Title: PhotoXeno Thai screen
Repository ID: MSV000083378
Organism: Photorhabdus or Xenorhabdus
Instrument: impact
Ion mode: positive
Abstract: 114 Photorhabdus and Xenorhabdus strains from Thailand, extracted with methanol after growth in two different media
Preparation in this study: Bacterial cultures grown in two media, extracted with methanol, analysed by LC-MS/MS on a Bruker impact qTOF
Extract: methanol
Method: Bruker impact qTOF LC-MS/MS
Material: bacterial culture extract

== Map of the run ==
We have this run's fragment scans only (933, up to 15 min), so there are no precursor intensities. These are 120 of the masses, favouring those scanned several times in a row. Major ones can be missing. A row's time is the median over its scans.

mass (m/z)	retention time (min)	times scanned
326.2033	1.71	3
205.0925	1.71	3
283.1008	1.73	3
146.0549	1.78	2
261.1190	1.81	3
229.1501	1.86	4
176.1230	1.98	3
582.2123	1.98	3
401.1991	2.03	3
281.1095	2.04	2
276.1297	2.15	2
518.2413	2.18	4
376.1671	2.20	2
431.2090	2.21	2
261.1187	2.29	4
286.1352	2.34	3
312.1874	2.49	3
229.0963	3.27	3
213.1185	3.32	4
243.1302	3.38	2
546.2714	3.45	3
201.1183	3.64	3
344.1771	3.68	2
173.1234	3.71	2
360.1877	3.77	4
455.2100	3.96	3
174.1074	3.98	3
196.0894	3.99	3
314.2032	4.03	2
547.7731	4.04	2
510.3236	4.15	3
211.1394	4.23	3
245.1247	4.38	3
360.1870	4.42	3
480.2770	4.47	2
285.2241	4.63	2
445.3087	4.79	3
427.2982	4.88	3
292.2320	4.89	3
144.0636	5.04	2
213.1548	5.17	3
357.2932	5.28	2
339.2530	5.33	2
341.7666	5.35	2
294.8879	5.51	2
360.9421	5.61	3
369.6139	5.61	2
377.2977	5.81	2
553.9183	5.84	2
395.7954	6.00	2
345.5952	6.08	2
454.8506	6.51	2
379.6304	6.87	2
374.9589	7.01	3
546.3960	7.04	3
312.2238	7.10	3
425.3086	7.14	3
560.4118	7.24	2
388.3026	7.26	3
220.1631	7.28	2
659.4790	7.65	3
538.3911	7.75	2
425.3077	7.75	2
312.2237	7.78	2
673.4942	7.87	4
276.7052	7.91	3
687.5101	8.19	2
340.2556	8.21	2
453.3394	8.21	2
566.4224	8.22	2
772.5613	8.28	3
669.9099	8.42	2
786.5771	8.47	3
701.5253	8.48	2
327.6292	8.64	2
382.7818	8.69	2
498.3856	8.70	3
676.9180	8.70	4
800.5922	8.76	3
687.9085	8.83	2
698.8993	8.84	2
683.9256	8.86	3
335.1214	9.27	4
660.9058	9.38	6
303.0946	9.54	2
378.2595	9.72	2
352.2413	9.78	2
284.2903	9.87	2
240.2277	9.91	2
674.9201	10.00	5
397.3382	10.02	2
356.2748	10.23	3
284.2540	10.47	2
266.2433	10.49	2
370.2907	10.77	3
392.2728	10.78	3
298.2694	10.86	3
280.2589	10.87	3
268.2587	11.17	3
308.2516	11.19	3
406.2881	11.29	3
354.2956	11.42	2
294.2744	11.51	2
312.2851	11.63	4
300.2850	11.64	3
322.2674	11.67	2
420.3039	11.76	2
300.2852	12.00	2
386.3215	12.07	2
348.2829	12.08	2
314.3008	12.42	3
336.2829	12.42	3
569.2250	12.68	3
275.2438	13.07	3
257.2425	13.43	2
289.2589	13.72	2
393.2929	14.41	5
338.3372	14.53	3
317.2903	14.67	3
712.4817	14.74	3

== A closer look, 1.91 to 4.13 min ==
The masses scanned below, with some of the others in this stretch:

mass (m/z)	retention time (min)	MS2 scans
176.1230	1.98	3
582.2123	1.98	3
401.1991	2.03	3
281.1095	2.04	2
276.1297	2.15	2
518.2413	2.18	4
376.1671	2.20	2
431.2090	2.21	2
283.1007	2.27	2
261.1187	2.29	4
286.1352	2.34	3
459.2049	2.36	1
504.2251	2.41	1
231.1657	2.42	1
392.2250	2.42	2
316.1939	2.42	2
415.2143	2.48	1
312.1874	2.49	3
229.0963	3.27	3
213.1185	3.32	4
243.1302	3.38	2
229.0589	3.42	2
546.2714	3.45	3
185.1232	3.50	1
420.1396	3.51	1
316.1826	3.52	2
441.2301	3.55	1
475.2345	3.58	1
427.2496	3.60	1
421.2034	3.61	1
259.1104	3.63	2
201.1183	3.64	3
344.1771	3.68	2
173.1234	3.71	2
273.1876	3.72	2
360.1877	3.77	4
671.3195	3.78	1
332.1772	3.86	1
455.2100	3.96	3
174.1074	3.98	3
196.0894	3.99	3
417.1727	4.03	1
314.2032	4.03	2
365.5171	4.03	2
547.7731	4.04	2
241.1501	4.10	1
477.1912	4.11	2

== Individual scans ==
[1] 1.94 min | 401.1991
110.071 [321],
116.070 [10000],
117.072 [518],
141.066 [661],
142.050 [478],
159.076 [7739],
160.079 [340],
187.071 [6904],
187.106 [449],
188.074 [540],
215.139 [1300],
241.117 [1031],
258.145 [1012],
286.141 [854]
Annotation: C17H29N4O7+; most likely C17H28N4O7 as [M+H]+. No structure assigned.
Fragment ions:
116.070 C5H10NO2+
141.066 C6H9N2O2+
142.050 C6H8NO3+
159.076 C6H11N2O3+
187.071 C7H11N2O4+
187.106 C8H15N2O3+
215.139 C10H19N2O3+
241.117 C11H17N2O4+

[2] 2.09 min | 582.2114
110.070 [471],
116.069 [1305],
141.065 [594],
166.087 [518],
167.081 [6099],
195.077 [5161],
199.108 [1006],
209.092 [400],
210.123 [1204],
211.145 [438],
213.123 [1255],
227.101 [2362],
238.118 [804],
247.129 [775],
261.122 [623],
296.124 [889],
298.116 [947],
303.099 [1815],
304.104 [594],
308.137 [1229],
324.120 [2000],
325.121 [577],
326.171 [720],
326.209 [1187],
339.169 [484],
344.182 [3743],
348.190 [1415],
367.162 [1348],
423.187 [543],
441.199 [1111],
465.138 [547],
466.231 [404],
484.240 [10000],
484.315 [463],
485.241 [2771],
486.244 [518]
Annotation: C21H37N5O12P+; most likely C21H36N5O12P as [M+H]+. No structure assigned.
Fragment ions:
110.070 C5H8N3+
116.069 C5H10NO2+
166.087 C9H12NO2+
484.240 C21H34N5O8+ (loss of H3PO4)

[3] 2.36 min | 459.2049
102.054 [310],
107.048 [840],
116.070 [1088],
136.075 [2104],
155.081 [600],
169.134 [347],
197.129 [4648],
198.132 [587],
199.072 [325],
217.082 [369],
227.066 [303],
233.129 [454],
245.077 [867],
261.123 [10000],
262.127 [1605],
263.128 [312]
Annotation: Ion formula probably C19H31N4O9+. A better scan would help confirm this.
Fragment ions:
107.048 C7H7O+
116.070 C5H10NO2+
136.075 C8H10NO+
155.081 C7H11N2O2+
197.129 C10H17N2O2+
261.123 C14H17N2O3+

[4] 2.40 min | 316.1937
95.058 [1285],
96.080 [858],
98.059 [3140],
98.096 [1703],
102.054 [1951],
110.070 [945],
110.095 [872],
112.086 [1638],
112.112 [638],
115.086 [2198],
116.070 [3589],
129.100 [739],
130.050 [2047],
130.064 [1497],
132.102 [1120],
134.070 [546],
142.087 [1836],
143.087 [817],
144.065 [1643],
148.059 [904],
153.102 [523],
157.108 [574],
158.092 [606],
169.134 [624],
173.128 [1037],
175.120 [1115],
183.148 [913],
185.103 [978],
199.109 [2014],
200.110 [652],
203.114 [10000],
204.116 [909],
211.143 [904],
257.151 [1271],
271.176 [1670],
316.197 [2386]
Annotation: C13H26N5O4+; most likely C13H25N5O4 as [M+H]+. No structure assigned.
Fragment ions:
95.058 C5H7N2+
96.080 C6H10N+
98.059 C5H8NO+
98.096 C6H12N+
102.054 C4H8NO2+
110.070 C5H8N3+
110.095 C7H12N+
112.086 C5H10N3+
112.112 C7H14N+
115.086 C5H11N2O+
116.070 C5H10NO2+
130.050 C5H8NO3+
130.064 C9H8N+
132.102 C6H14NO2+
134.070 C7H8N3+
142.087 C7H12NO2+
144.065 C6H10NO3+
148.059 C5H10NO4+
153.102 C8H13N2O+
157.108 C6H13N4O+
158.092 C6H12N3O2+
169.134 C9H17N2O+
173.128 C8H17N2O2+
183.148 C10H19N2O+
185.103 C7H13N4O2+
203.114 C7H15N4O3+
211.143 C11H19N2O2+
257.151 C12H21N2O4+ (loss of CH5N3)
271.176 C12H23N4O3+ (loss of CH3NO)
316.197 C13H26N5O4+ (precursor)

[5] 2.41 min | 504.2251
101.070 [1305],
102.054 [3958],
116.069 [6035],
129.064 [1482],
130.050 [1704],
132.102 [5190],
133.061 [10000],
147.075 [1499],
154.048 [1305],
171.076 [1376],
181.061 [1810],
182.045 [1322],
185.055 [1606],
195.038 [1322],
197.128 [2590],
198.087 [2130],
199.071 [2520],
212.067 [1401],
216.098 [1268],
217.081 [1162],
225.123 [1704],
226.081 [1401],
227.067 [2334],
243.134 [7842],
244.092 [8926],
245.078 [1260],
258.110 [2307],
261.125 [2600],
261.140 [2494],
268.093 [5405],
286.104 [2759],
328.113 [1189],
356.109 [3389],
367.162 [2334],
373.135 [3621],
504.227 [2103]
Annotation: C20H34N5O10+; most likely C20H33N5O10 as [M+H]+. No structure assigned.
Fragment ions:
101.070 C4H9N2O+
102.054 C4H8NO2+
116.069 C5H10NO2+
129.064 C5H9N2O2+
130.050 C5H8NO3+
132.102 C6H14NO2+
133.061 C4H9N2O3+
147.075 C5H11N2O3+
171.076 C7H11N2O3+
181.061 C8H9N2O3+
185.055 C7H9N2O4+
195.038 C8H7N2O4+
197.128 C10H17N2O2+
198.087 C8H12N3O3+
199.071 C8H11N2O4+
217.081 C8H13N2O5+
225.123 C11H17N2O3+
226.081 C9H12N3O4+
286.104 C11H16N3O6+
504.227 C20H34N5O10+ (precursor)

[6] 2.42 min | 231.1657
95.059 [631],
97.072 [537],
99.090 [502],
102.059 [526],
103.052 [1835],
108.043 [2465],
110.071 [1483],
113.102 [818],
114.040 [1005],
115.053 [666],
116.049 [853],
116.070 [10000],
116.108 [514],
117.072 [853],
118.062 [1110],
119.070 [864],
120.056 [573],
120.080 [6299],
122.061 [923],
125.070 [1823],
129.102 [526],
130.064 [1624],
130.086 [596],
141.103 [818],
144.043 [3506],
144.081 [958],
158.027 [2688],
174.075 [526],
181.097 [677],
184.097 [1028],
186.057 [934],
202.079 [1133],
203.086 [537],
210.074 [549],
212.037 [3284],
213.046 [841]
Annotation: No annotation.

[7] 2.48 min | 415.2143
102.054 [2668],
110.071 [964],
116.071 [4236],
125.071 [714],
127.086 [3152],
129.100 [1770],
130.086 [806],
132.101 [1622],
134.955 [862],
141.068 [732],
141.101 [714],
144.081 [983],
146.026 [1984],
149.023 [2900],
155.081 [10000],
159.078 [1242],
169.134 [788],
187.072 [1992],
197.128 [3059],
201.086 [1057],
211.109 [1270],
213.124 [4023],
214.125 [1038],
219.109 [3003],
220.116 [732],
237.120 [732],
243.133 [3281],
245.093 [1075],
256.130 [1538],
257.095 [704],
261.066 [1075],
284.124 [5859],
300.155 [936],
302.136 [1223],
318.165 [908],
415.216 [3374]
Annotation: C18H31N4O7+; most likely C18H30N4O7 as [M+H]+. No structure assigned.
Candidates for C18H30N4O7 [M+H]+, with the chance of each:
CC(C)CC(NC(=O)C(CCC(=O)O)NC(=O)CNC(=O)C1CCCN1)C(=O)O (in silico) 0.06
CCC(C)C(NC(=O)C(CCC(=O)O)NC(=O)CNC(=O)C1CCCN1)C(=O)O (in silico) 0.05
other 0.89
Fragment ions:
102.054 C4H8NO2+
110.071 C5H8N3+
116.071 C5H10NO2+
125.071 C6H9N2O+
127.086 C6H11N2O+
130.086 C6H12NO2+
132.101 C6H14NO2+
141.068 C11H9+
141.101 C7H13N2O+
144.081 C10H10N+
149.023 C8H5O3+
155.081 C7H11N2O2+
169.134 C9H17N2O+
187.072 C7H11N2O4+
197.128 C10H17N2O2+
201.086 C8H13N2O4+
243.133 C11H19N2O4+
300.155 C13H22N3O5+
318.165 C13H24N3O6+ (loss of C5H7NO)
415.216 C18H31N4O7+ (precursor)

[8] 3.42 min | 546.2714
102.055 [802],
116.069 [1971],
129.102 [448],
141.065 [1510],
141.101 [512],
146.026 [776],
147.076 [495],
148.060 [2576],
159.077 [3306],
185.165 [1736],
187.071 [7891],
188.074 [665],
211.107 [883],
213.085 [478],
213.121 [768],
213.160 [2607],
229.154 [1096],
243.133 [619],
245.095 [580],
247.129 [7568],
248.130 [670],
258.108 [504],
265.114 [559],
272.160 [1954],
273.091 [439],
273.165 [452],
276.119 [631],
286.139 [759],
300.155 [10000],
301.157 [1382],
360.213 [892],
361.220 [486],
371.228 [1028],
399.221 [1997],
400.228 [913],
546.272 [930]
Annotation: C23H40N5O10+; most likely C23H39N5O10 as [M+H]+. No structure assigned.
Fragment ions:
102.055 C4H8NO2+
116.069 C5H10NO2+
141.065 C6H9N2O2+
141.101 C7H13N2O+
147.076 C5H11N2O3+
159.077 C6H11N2O3+
185.165 C10H21N2O+
187.071 C7H11N2O4+
211.107 C10H15N2O3+
213.085 C9H13N2O4+
213.121 C10H17N2O3+
213.160 C11H21N2O2+
229.154 C11H21N2O3+
243.133 C11H19N2O4+
258.108 C10H16N3O5+
546.272 C23H40N5O10+ (precursor)

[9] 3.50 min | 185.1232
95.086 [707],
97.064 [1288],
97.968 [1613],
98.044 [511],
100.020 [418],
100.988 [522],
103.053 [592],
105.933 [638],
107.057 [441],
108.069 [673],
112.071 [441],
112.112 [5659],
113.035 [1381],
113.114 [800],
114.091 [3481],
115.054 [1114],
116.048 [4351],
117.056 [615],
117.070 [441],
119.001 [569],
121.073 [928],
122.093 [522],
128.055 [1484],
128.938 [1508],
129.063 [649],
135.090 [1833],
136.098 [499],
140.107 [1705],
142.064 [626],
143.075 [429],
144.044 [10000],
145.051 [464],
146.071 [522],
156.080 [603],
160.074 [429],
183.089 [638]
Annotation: Low-mass fragments fit 112.112 C7H14N+.

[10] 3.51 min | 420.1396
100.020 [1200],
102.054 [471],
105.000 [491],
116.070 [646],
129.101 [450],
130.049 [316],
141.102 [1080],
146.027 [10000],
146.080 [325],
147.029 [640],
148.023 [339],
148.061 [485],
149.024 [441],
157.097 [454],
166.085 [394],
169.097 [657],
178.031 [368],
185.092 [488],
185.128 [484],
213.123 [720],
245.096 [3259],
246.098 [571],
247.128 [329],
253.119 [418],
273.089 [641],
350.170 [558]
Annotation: C16H26N3O8S+; most likely C16H25N3O8S as [M+H]+. No structure assigned. A better scan would help confirm this.
Fragment ions:
100.020 C4H6NS+
102.054 C4H8NO2+
105.000 C3H5O2S+
116.070 C5H10NO2+
141.102 C7H13N2O+
146.027 C5H8NO2S+
148.061 C5H10NO4+
157.097 C7H13N2O2+
169.097 C8H13N2O2+
185.092 C8H13N2O3+
185.128 C9H17N2O2+
213.123 C10H17N2O3+
273.089 C11H17N2O4S+

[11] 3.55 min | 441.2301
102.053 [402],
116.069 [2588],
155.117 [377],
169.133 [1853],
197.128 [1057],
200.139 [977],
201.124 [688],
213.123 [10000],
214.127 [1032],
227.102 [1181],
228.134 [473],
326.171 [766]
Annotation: C20H33N4O7+; most likely C20H32N4O7 as [M+H]+. No structure assigned.
Fragment ions:
116.069 C5H10NO2+
169.133 C9H17N2O+
197.128 C10H17N2O2+
200.139 C9H18N3O2+
201.124 C9H17N2O3+
213.123 C10H17N2O3+
227.102 C10H15N2O4+
228.134 C10H18N3O3+
326.171 C15H24N3O5+

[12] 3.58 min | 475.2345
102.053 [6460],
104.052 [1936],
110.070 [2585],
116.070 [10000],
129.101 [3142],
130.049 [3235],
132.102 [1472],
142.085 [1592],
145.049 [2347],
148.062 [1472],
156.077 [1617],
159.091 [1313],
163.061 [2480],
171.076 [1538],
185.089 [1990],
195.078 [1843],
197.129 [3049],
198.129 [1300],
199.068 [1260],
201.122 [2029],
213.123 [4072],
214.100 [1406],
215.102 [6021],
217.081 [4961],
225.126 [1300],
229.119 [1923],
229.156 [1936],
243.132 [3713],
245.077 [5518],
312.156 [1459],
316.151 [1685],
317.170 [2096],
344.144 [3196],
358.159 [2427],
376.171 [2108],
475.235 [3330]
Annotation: C20H35N4O9+; most likely C20H34N4O9 as [M+H]+. No structure assigned.
Fragment ions:
102.053 C4H8NO2+
110.070 C5H8N3+
116.070 C5H10NO2+
130.049 C5H8NO3+
132.102 C6H14NO2+
142.085 C7H12NO2+
156.077 C6H10N3O2+
159.091 C10H11N2+
171.076 C7H11N2O3+
201.122 C9H17N2O3+
213.123 C10H17N2O3+
215.102 C9H15N2O4+
217.081 C8H13N2O5+
225.126 C16H17O+
243.132 C11H19N2O4+
358.159 C15H24N3O7+
376.171 C15H26N3O8+ (loss of C5H9NO)
475.235 C20H35N4O9+ (precursor)

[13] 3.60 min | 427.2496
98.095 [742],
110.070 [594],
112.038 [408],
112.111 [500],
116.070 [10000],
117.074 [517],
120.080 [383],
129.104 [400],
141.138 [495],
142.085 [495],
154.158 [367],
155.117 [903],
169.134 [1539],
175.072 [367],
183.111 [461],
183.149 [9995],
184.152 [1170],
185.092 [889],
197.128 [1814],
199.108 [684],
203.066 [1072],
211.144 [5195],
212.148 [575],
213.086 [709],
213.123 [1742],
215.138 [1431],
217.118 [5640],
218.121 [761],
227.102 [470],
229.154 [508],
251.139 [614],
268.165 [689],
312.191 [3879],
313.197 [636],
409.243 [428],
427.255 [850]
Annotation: C20H35N4O6+; most likely C20H34N4O6 as [M+H]+. No structure assigned.
Fragment ions:
98.095 C6H12N+
110.070 C5H8N3+
112.038 C5H6NO2+
112.111 C7H14N+
116.070 C5H10NO2+
141.138 C8H17N2+
142.085 C7H12NO2+
155.117 C8H15N2O+
169.134 C9H17N2O+
183.111 C9H15N2O2+
183.149 C10H19N2O+
185.092 C8H13N2O3+
197.128 C10H17N2O2+
203.066 C7H11N2O5+
213.086 C9H13N2O4+
213.123 C10H17N2O3+
215.138 C10H19N2O3+
217.118 C9H17N2O4+
227.102 C10H15N2O4+
229.154 C11H21N2O3+
312.191 C15H26N3O4+
409.243 C20H33N4O5+ (loss of H2O)
427.255 C20H35N4O6+ (precursor)

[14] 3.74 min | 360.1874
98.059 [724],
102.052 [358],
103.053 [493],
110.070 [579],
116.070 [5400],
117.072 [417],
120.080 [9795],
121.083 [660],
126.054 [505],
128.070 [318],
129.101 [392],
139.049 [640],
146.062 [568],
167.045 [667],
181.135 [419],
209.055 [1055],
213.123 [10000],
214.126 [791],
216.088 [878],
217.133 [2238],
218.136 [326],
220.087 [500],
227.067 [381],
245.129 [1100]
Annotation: Likely Phe-Pro-Pro, NC(Cc1ccccc1)C(=O)N1CCCC1C(=O)N1CCCC1C(=O)O or a close isomer (C19H25N3O4, [M+H]+).
Fragment ions:
98.059 C5H8NO+
103.053 C8H7+
110.070 C5H8N3+
116.070 C5H10NO2+
120.080 C8H10N+
126.054 C6H8NO2+
139.049 C6H7N2O2+
167.045 C7H7N2O3+
209.055 C9H9N2O4+
213.123 C10H17N2O3+
217.133 C13H17N2O+
245.129 C14H17N2O2+

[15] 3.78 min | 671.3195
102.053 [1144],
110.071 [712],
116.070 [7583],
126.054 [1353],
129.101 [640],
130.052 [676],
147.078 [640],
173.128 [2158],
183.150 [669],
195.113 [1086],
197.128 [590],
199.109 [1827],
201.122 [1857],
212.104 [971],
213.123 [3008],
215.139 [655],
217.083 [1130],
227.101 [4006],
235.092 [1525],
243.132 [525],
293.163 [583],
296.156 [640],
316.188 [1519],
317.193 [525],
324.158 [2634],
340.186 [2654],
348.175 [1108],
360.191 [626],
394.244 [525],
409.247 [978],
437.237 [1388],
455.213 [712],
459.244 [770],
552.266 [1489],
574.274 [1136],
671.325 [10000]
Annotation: C29H47N6O12+; most likely C29H46N6O12 as [M+H]+. No structure assigned. Likely class: Polypeptides.
Fragment ions:
102.053 C4H8NO2+
110.071 C5H8N3+
116.070 C5H10NO2+
126.054 C6H8NO2+
173.128 C8H17N2O2+
183.150 C10H19N2O+
195.113 C10H15N2O2+
197.128 C10H17N2O2+
201.122 C9H17N2O3+
213.123 C10H17N2O3+
215.139 C10H19N2O3+
324.158 C20H22NO3+
552.266 C25H38N5O9+
574.274 C24H40N5O11+ (loss of C5H7NO)
671.325 C29H47N6O12+ (precursor)

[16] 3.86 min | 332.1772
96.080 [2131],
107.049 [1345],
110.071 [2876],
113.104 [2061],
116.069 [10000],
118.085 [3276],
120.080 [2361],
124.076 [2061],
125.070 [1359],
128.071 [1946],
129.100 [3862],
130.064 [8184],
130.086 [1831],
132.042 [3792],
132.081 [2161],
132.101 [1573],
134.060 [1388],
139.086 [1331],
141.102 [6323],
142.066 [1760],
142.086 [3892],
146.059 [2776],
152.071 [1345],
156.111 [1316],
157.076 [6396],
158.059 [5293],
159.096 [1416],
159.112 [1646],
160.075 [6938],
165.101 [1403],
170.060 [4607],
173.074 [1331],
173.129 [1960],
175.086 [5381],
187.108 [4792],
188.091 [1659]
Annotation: Low-mass fragments fit 118.085 C5H12NO2+, 116.069 C5H10NO2+.

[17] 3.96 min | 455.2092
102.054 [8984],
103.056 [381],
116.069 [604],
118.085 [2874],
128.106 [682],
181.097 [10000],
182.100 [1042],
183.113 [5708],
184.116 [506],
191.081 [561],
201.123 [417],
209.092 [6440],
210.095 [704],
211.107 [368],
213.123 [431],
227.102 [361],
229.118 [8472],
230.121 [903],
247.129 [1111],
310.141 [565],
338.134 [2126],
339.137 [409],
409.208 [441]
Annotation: Ion formula C20H31N4O8+; adduct and structure open.
Fragment ions:
102.054 C4H8NO2+
116.069 C5H10NO2+
118.085 C5H12NO2+
128.106 C7H14NO+
181.097 C9H13N2O2+
183.113 C9H15N2O2+
191.081 C10H11N2O2+
201.123 C9H17N2O3+
209.092 C10H13N2O3+
213.123 C10H17N2O3+
338.134 C15H20N3O6+
409.208 C19H29N4O6+ (loss of CH2O2)

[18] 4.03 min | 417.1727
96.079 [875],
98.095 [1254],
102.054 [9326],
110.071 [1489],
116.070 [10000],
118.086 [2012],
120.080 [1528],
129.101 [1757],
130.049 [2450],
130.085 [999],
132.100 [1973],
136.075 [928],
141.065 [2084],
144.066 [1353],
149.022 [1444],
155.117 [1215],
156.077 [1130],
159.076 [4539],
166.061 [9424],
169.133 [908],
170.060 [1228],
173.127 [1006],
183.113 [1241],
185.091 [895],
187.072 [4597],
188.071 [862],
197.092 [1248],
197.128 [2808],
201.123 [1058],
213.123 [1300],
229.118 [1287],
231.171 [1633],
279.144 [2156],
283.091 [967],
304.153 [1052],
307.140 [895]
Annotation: Ion formula probably C20H25N4O6+.
Fragment ions:
96.079 C6H10N+
98.095 C6H12N+
102.054 C4H8NO2+
110.071 C5H8N3+
116.070 C5H10NO2+
118.086 C5H12NO2+
120.080 C8H10N+
130.049 C5H8NO3+
130.085 C6H12NO2+
132.100 C6H14NO2+
136.075 C8H10NO+
141.065 C6H9N2O2+
144.066 C6H10NO3+
149.022 C8H5O3+
155.117 C8H15N2O+
156.077 C6H10N3O2+
159.076 C6H11N2O3+
166.061 C7H8N3O2+
169.133 C9H17N2O+
170.060 C11H8NO+
173.127 C8H17N2O2+
183.113 C9H15N2O2+
185.091 C8H13N2O3+
187.072 C7H11N2O4+
188.071 C11H10NO2+
197.092 C9H13N2O3+
197.128 C10H17N2O2+
201.123 C9H17N2O3+
213.123 C10H17N2O3+
229.118 C10H17N2O4+
279.144 C13H19N4O3+
283.091 C12H15N2O6+
304.153 C17H22NO4+

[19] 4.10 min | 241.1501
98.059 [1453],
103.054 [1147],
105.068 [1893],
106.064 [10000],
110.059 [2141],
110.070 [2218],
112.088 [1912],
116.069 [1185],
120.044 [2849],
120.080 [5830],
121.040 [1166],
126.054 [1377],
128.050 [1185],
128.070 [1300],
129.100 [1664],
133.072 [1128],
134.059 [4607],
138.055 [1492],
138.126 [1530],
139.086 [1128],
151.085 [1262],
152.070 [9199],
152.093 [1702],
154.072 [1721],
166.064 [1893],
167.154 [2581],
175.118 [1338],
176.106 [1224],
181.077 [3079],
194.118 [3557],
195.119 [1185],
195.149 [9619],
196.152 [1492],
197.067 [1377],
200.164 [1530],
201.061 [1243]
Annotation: Low-mass fragments fit 116.069 C5H10NO2+.

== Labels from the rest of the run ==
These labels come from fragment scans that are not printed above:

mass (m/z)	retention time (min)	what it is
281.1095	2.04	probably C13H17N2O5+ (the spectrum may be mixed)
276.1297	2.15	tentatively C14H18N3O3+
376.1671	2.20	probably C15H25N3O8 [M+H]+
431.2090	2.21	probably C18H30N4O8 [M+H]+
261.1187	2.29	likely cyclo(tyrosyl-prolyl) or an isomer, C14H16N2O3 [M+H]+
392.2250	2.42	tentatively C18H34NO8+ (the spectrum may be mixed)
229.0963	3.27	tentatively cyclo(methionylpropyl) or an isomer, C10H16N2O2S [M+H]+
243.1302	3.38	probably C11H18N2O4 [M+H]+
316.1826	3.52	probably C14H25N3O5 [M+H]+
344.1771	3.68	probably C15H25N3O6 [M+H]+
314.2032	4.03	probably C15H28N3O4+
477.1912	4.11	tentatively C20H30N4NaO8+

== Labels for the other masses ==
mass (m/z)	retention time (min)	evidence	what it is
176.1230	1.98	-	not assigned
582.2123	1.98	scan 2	probably C21H36N5O12P [M+H]+
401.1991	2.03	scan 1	probably C17H28N4O7 [M+H]+
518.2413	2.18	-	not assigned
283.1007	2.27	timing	probably [M+Na]+ of the molecule that gives 261.1187 (likely cyclo(tyrosyl-prolyl) or an isomer)
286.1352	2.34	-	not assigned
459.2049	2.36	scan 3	tentatively C19H31N4O9+
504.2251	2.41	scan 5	probably C20H33N5O10 [M+H]+
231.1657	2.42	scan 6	not assigned
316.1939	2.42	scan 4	probably C13H25N5O4 [M+H]+
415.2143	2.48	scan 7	probably C18H30N4O7 [M+H]+
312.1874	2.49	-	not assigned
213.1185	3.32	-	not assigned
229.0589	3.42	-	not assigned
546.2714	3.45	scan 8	probably C23H39N5O10 [M+H]+
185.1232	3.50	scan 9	not assigned
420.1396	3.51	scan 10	probably C16H25N3O8S [M+H]+
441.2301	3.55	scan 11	probably C20H32N4O7 [M+H]+
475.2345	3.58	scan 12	probably C20H34N4O9 [M+H]+
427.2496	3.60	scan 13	probably C20H34N4O6 [M+H]+
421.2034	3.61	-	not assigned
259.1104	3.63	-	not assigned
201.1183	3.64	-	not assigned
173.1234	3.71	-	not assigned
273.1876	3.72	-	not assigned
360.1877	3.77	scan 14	likely Phe-Pro-Pro or an isomer, C19H25N3O4 [M+H]+
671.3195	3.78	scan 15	probably C29H46N6O12 [M+H]+
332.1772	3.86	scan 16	not assigned
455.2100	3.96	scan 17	C20H31N4O8+
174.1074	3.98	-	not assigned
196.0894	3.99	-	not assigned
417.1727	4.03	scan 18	tentatively C20H25N4O6+
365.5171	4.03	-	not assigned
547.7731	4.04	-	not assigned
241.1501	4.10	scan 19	not assigned

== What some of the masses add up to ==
- At 2.29 min, 2 masses probably come from one molecule, likely cyclo(tyrosyl-prolyl) or an isomer (C14H16N2O3): 261.1187 [M+H]+ and 283.1007 [M+Na]+.